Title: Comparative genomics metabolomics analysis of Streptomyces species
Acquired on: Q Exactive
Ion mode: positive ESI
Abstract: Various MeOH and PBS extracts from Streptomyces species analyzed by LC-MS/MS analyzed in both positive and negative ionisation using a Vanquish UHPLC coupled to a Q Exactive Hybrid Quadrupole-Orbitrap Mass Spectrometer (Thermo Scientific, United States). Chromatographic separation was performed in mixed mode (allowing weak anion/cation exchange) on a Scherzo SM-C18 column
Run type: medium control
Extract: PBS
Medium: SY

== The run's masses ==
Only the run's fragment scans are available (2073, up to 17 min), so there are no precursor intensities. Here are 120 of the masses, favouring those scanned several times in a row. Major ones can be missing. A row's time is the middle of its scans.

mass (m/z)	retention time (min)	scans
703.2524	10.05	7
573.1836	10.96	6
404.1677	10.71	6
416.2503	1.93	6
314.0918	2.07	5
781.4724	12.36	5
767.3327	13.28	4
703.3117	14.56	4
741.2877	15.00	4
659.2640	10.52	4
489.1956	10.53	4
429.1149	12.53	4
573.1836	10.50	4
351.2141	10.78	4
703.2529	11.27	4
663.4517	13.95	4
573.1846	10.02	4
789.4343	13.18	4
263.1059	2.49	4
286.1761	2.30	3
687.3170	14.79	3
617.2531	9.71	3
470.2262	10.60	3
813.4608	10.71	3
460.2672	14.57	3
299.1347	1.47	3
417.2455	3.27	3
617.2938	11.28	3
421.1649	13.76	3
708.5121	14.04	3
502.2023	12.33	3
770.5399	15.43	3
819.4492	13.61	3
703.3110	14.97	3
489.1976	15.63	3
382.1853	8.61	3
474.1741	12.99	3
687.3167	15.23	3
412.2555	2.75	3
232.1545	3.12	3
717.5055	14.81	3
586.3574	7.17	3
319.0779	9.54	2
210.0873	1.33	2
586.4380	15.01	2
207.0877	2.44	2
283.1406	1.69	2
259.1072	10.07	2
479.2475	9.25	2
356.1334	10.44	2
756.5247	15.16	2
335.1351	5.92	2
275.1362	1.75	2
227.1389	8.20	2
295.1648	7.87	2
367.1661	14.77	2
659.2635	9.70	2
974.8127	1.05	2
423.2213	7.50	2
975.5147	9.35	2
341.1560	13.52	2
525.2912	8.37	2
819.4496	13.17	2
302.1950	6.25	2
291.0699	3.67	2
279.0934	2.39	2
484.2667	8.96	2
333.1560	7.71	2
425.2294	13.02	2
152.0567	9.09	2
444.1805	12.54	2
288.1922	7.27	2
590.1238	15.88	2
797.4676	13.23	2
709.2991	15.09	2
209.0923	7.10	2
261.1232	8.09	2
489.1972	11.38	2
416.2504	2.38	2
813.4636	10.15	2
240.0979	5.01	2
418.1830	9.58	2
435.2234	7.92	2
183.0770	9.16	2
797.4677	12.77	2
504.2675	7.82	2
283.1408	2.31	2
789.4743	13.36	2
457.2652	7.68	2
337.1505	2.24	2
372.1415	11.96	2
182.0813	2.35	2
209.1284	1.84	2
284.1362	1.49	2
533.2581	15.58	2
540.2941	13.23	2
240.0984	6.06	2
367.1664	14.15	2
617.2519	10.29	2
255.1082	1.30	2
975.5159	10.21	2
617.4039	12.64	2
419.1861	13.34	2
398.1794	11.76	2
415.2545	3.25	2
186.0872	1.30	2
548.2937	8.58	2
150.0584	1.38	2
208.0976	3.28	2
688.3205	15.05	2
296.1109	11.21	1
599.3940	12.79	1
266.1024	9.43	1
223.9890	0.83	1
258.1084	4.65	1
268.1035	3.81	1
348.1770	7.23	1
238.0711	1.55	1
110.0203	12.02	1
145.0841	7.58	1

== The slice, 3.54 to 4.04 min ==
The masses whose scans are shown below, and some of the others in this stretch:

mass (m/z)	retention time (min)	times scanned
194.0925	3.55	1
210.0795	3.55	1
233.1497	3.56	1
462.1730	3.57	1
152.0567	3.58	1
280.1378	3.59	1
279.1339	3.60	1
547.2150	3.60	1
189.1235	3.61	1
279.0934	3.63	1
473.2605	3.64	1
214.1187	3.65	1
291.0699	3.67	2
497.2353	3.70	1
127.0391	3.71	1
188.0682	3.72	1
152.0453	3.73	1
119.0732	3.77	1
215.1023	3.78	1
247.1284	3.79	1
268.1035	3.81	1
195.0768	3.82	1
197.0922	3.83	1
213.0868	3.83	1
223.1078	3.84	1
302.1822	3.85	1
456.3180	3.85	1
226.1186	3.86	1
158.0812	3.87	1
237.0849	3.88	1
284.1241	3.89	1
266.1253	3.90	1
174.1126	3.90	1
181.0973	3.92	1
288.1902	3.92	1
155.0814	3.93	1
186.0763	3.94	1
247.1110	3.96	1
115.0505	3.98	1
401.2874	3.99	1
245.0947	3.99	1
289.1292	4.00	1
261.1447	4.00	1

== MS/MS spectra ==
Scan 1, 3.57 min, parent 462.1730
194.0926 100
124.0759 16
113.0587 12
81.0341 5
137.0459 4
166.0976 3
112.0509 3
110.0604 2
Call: By mass alone: 124.0759 C7H10NO+, 81.0341 C5H5O+. Ranked ion formulas (unconfirmed): C19H32N3O6S2+, score 0.15. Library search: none.

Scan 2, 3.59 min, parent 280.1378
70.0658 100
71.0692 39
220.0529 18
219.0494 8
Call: [M+H]+ of C14H18N2O4; a weak lead is prolyltyrosine, O=C(O)C(Cc1ccc(O)cc1)NC(=O)C1CCCN1 or something close to it. Likely class: Carboxylic acids and derivatives. What was isolated is the M+1 isotope of that ion.

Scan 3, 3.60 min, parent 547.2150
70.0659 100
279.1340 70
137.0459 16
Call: By mass alone: 137.0459 C5H5N4O+, 70.0659 C4H8N+. Formula: undetermined. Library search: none.

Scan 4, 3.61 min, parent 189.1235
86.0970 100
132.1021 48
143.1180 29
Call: Assigned product ions: 143.1180 C7H15N2O+, 132.1021 C6H14NO2+, 86.0970 C5H12N+. C8H17N2O3+; most likely C8H16N2O3 as [M+H]+. No structure assigned. Likely class: Carboxylic acids and derivatives.
Possible structures for C8H16N2O3 [M+H]+ (probability):
- Gly-Ile, CCC(C)C(NC(=O)CN)C(=O)O 0.16
- Gly-Leu, CC(C)CC(NC(=O)CN)C(=O)O 0.12
- not listed 0.72

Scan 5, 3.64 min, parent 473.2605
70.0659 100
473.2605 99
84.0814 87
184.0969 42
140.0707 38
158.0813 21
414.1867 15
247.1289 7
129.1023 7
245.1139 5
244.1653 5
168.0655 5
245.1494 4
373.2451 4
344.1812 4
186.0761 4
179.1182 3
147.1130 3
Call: Neutral losses: C3H9N to 414.1867. By mass alone: 158.0813 C7H12NO3+, 140.0707 C7H10NO2+, 129.1023 C6H13N2O+, 84.0814 C5H10N+, 70.0659 C4H8N+. Ranked ion formulas (unconfirmed): C21H37N4O8+, score 0.17. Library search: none.

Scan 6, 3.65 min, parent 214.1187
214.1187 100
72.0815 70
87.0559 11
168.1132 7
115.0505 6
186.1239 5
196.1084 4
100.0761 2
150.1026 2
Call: Fragment formulas: 196.1084 C9H14N3O2+, 186.1239 C8H16N3O2+, 168.1132 C8H14N3O+, 115.0505 C4H7N2O2+, 87.0559 C3H7N2O+, 72.0815 C4H10N+. The ion is C9H16N3O3+.

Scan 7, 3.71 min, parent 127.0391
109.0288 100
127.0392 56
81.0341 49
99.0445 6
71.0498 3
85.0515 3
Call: Assigned product ions: 109.0288 C6H5O2+, 99.0445 C5H7O2+, 81.0341 C5H5O+. The ion is C6H7O3+.

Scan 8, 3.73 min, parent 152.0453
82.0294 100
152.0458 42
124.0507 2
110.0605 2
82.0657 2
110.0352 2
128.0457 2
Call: C6H6N3O2+; most likely C6H5N3O2 as [M+H]+. No structure assigned.
Possible structures for C6H5N3O2 [M+H]+ (probability):
- N-cyano-3-methyl-1,2-oxazole-5-carboxamide, Cc1cc(C(=O)NC#N)on1 0.11
- 2-methyl-6H-[1,3]oxazolo[5,4-d]pyrimidin-7-one, Cc1nc2c(=O)[nH]cnc2o1 0.05
- 4-isocyanato-6-methoxypyrimidine, COc1cc(N=C=O)ncn1 0.04
- not listed 0.80

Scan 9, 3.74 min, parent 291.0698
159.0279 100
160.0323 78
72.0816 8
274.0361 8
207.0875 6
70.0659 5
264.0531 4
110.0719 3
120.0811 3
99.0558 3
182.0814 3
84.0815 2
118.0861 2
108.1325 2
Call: Neutral losses: C5H8O4 to 159.0279. Fragments: 159.0279 C5H4N4NaO+, 72.0816 C4H10N+. Tentatively Inosine, O=c1nc[nH]c2c1ncn2C1OC(CO)C(O)C1O (C10H12N4O5, [M+Na]+). Likely class: Purine nucleosides.
Possible structures for C10H12N4O5 [M+Na]+ (probability):
- Inosine, O=c1nc[nH]c2c1ncn2C1OC(CO)C(O)C1O 0.69
- Allopurinol riboside, OCC1OC(n2ncc3c(O)ncnc32)C(O)C1O 0.04
- not listed 0.27

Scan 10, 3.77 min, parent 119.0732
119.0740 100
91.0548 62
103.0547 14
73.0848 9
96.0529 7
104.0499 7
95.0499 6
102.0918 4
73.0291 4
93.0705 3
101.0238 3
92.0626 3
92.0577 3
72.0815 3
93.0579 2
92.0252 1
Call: By mass alone: 104.0499 C7H6N+, 103.0547 C8H7+, 91.0548 C7H7+. Formula: undetermined. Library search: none.

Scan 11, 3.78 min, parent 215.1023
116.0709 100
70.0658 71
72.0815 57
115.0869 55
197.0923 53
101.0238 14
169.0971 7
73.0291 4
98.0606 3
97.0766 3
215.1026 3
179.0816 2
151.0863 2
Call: C9H15N2O4+; most likely C9H14N2O4 as [M+H]+. No structure assigned. Likely class: Carboxylic acids and derivatives.
Possible structures (probability):
- 4-oxo-4-[(2-oxopiperidin-3-yl)amino]butanoic acid, O=C(O)CCC(=O)NC1CCCNC1=O as [M+H]+ 0.30
- N2-Succinyl-ornithine, NCCCC(NC(=O)CCC(=O)O)C(=O)O as [M+H-H2O]+ 0.12
- not listed 0.58

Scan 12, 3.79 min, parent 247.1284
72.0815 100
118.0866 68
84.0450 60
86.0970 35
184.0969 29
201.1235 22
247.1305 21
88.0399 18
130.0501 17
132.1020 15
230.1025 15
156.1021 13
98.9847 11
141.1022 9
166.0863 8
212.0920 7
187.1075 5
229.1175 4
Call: Level 3: related to the [M+H]+ ion of gamma-Glutamylleucine, CC(C)CC(N=C(O)CCC(N)C(=O)O)C(=O)O, with -CH2 (-14.0157 Da). So [M+H]+ of C10H18N2O5. The scaffold is a hypothesis.

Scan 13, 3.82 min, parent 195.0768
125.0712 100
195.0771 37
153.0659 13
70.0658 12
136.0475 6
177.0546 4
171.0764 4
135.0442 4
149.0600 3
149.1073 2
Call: The ion is C9H11N2O3+.

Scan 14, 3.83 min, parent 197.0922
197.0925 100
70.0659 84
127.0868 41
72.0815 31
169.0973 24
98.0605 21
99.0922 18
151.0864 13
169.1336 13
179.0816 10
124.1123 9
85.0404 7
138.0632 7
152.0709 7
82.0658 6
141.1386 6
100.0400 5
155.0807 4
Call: Comes out with scan 11, and together they fit one molecule, C9H14N2O4, as [M+H]+ there and [M+H-H2O]+ here. The ion is then C9H13N2O3+.

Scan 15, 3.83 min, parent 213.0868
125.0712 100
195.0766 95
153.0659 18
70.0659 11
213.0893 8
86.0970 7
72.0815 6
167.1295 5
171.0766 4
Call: Neutral losses: H2O to 195.0766, C2H4O2 to 153.0659. Fragment formulas: 195.0766 C9H11N2O3+, 153.0659 C7H9N2O2+, 125.0712 C6H9N2O+. [M+H]+ of C9H12N2O4; a weak lead is O=C(O)CC1NC(=O)C2CCCN2C1=O or something close to it. Likely class: Carboxylic acids and derivatives.

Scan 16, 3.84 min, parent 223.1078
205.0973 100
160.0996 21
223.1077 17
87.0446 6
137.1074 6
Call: The ion is C11H15N2O3+.

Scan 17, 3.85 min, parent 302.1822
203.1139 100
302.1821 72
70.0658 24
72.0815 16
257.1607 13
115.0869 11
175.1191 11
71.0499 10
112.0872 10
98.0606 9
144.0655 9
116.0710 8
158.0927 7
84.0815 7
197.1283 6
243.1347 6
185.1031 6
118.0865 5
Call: Fragment formulas: 203.1139 C7H15N4O3+, 72.0815 C4H10N+, 70.0658 C4H8N+. C12H24N5O4+; most likely C12H23N5O4 as [M+H]+. No structure assigned. Likely class: Carboxylic acids and derivatives.

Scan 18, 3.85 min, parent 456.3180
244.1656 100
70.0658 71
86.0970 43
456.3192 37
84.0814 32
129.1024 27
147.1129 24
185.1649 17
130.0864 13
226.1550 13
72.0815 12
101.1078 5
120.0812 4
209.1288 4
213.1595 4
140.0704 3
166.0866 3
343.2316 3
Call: Fragment formulas: 244.1656 C11H22N3O3+, 86.0970 C5H12N+, 84.0814 C5H10N+, 70.0658 C4H8N+. The ion is C22H42N5O5+.

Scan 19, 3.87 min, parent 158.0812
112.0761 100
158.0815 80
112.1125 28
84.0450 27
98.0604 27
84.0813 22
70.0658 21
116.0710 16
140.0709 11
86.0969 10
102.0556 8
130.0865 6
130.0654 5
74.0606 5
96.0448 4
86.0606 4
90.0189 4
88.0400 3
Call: The ion is C7H12NO3+. Likely class: Carboxylic acids and derivatives.
Possible structures (probability):
- 2-(ethylamino)pentanedioic acid, CCNC(CCC(=O)O)C(=O)O as [M+H-H2O]+ 0.10
- 1-ethyl-5-oxopyrrolidine-2-carboxylic acid, CCN1C(=O)CCC1C(=O)O as [M+H]+ 0.06
- not listed 0.84

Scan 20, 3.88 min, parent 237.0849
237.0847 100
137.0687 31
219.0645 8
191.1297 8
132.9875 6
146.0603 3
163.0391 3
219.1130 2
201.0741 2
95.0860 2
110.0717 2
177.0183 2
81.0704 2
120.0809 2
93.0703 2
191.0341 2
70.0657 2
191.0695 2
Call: Best ion formula, uncertain: C9H14N2NaO4+. This ion alone may not settle the call.

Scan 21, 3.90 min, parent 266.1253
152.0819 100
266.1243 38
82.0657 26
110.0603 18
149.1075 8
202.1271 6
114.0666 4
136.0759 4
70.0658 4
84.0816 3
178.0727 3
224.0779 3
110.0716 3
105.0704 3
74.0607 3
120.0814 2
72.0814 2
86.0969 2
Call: By mass alone: 152.0819 C7H10N3O+, 149.1075 C9H13N2+, 110.0603 C6H8NO+, 82.0657 C5H8N+. Ranked ion formulas (unconfirmed): C11H16N5O3+, score 0.30. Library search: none.

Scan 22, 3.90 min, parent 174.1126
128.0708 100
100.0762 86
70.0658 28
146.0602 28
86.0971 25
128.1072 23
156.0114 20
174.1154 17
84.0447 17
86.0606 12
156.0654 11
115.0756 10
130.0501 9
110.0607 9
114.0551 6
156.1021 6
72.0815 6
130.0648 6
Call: Assigned ions: 128.0708 C6H10NO2+, 100.0762 C5H10NO+, 70.0658 C4H8N+. C8H16NO3+; most likely C8H15NO3 as [M+H]+. No structure assigned.

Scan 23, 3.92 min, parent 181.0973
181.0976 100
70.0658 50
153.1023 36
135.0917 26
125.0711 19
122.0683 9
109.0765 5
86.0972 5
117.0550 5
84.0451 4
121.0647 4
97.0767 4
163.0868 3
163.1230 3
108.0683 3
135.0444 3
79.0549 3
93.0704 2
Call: The ion is C9H13N2O2+.

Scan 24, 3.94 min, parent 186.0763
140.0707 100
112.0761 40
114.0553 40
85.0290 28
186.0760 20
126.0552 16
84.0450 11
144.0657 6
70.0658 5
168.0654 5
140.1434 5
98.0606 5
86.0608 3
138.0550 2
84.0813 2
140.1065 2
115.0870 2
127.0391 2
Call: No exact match. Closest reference: Monomethyl glutaric acid, COC(=O)CCCC(=O)O ([M+H-H2O]+ 129.0546), shifted by +57.0215 (+C2H3NO). Ion formula C8H12NO4+. The scaffold is a hypothesis.

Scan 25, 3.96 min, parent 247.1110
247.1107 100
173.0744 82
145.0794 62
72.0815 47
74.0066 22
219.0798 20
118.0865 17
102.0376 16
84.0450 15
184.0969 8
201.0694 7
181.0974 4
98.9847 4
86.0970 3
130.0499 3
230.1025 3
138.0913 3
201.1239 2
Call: Best ion formula, uncertain: C10H19N2O3S+. Likely class: Carboxylic acids and derivatives.

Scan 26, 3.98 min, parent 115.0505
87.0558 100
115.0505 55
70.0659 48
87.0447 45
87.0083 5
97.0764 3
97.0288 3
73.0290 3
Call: C4H7N2O2+; most likely C4H6N2O2 as [M+H]+. No structure assigned.
Possible structures for C4H6N2O2 [M+H]+ (probability):
- Dioxy-creatinine, CN1CC(O)=NC1=O 0.19
- 3-amino-1H-pyrrole-2,5-diol, Nc1cc(O)[nH]c1O 0.08
- 4-methyl-4H-imidazole-2,5-diol, CC1NC(=O)NC1=O 0.04
- 2,5-Diketopiperazine, OC1=NCC(O)=NC1 0.03
- 2-amino-5-methyl-1,3-oxazol-4-ol, Cc1oc(N)nc1O 0.03
- not listed 0.63

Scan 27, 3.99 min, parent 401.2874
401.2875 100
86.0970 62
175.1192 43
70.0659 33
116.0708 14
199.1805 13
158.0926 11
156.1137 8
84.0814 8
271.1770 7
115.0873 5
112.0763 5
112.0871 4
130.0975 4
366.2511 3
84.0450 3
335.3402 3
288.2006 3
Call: [M+H]+ of C18H36N6O4: isoleucylleucylarginine, CCC(C)C(N)C(=O)NC(CC(C)C)C(=O)NC(CCCN=C(N)N)C(=O)O, or an isomer much like it. Likely class: Polypeptides.

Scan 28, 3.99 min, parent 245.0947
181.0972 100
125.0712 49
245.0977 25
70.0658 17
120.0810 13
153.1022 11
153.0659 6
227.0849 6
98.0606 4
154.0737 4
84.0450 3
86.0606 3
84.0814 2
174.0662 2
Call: Peaks explained: 181.0972 C9H13N2O2+, 153.1022 C8H13N2O+, 153.0659 C7H9N2O2+, 125.0712 C6H9N2O+, 120.0810 C8H10N+, 70.0658 C4H8N+. C10H17N2O3S+; most likely C10H16N2O3S as [M+H]+. No structure assigned.
Possible structures for C10H16N2O3S [M+H]+ (probability):
- Cyclo(L-Pro-OMet), C[S+]([O-])CCC1NC(=O)C2CCCN2C1=O 0.49
- not listed 0.51

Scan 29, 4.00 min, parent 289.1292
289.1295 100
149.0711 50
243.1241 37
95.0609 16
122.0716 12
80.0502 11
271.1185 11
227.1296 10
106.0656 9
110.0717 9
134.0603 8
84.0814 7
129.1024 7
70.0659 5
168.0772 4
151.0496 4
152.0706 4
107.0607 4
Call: Fragments: 243.1241 C13H15N4O+, 149.0711 C8H9N2O+, 122.0716 C6H8N3+, 95.0609 C5H7N2+. Best ion formula, uncertain: C14H17N4O3+.

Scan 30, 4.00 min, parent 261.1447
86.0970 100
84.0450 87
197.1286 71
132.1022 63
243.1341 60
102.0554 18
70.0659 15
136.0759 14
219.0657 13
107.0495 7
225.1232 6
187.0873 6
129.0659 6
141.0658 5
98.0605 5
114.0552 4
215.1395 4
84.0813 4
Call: Assigned ions: 197.1286 C10H17N2O2+, 86.0970 C5H12N+, 84.0450 C4H6NO+. C11H21N2O5+; most likely C11H20N2O5 as [M+H]+. No structure assigned. Likely class: Carboxylic acids and derivatives.
Possible structures for C11H20N2O5 [M+H]+ (probability):
- glutamylisoleucine, CCC(C)C(NC(=O)C(N)CCC(=O)O)C(=O)O 0.43
- Glu-Leu, CC(C)CC(NC(=O)C(N)CCC(=O)O)C(=O)O 0.03
- gamma-Glu-Ile, CCC(C)C(NC(=O)CCC(N)C(=O)O)C(=O)O 0.03
- not listed 0.51

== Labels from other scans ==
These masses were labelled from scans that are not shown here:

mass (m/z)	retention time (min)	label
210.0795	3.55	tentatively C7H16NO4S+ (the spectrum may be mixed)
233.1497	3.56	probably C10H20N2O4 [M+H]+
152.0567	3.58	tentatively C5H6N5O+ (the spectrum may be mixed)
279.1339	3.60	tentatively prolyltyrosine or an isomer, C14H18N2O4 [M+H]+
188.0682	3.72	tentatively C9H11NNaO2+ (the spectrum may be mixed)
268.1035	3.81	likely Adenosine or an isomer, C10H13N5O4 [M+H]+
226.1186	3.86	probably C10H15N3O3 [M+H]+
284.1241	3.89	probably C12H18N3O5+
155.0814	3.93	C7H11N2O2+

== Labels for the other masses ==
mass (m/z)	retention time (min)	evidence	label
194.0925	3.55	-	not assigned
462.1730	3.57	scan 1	not assigned
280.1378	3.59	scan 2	perhaps an isotope peak of C14H19N2O4+
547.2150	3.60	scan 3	not assigned
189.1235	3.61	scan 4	probably C8H16N2O3 [M+H]+
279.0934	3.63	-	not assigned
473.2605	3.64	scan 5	not assigned
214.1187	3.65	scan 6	C9H16N3O3+
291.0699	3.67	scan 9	tentatively Inosine, C10H12N4O5 [M+Na]+
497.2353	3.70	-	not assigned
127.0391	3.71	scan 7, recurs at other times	C6H7O3+ (perhaps background, or a peak's tail)
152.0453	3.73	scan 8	probably C6H5N3O2 [M+H]+
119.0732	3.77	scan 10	not assigned
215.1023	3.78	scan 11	probably C9H14N2O4 [M+H]+
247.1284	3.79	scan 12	probably C10H18N2O5 [M+H]+
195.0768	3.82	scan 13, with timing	probably [M+H-H2O]+ of the molecule that gives 213.0868 (tentatively O=C(O)CC1NC(=O)C2CCCN2C1=O or an isomer)
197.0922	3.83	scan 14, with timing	probably [M+H-H2O]+ of the molecule that gives 215.1023 (C9H14N2O4)
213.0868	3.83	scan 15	tentatively O=C(O)CC1NC(=O)C2CCCN2C1=O or an isomer, C9H12N2O4 [M+H]+
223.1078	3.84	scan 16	C11H15N2O3+
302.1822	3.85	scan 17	probably C12H23N5O4 [M+H]+
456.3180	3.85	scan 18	C22H42N5O5+
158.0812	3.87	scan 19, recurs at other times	C7H12NO3+ (perhaps background, or a peak's tail)
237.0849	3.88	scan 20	tentatively C9H14N2NaO4+
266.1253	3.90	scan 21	not assigned
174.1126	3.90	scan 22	probably C8H15NO3 [M+H]+
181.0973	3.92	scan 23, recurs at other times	C9H13N2O2+ (perhaps background, or a peak's tail)
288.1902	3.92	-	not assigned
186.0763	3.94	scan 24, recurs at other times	C8H12NO4+ (perhaps background, or a peak's tail)
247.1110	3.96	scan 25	tentatively C10H19N2O3S+
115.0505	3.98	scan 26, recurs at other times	probably C4H6N2O2 [M+H]+ (perhaps background, or a peak's tail)
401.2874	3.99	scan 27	isoleucylleucylarginine or an isomer, C18H36N6O4 [M+H]+
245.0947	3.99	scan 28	probably C10H16N2O3S [M+H]+
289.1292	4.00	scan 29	tentatively C14H17N4O3+
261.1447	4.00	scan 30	probably C11H20N2O5 [M+H]+

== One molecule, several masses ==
- At 3.78 min, 2 masses probably come from one molecule, C9H14N2O4: 215.1023 [M+H]+ and 197.0922 [M+H-H2O]+.
- At 3.83 min, 2 masses probably come from one molecule, tentatively O=C(O)CC1NC(=O)C2CCCN2C1=O or an isomer (C9H12N2O4): 213.0868 [M+H]+ and 195.0768 [M+H-H2O]+.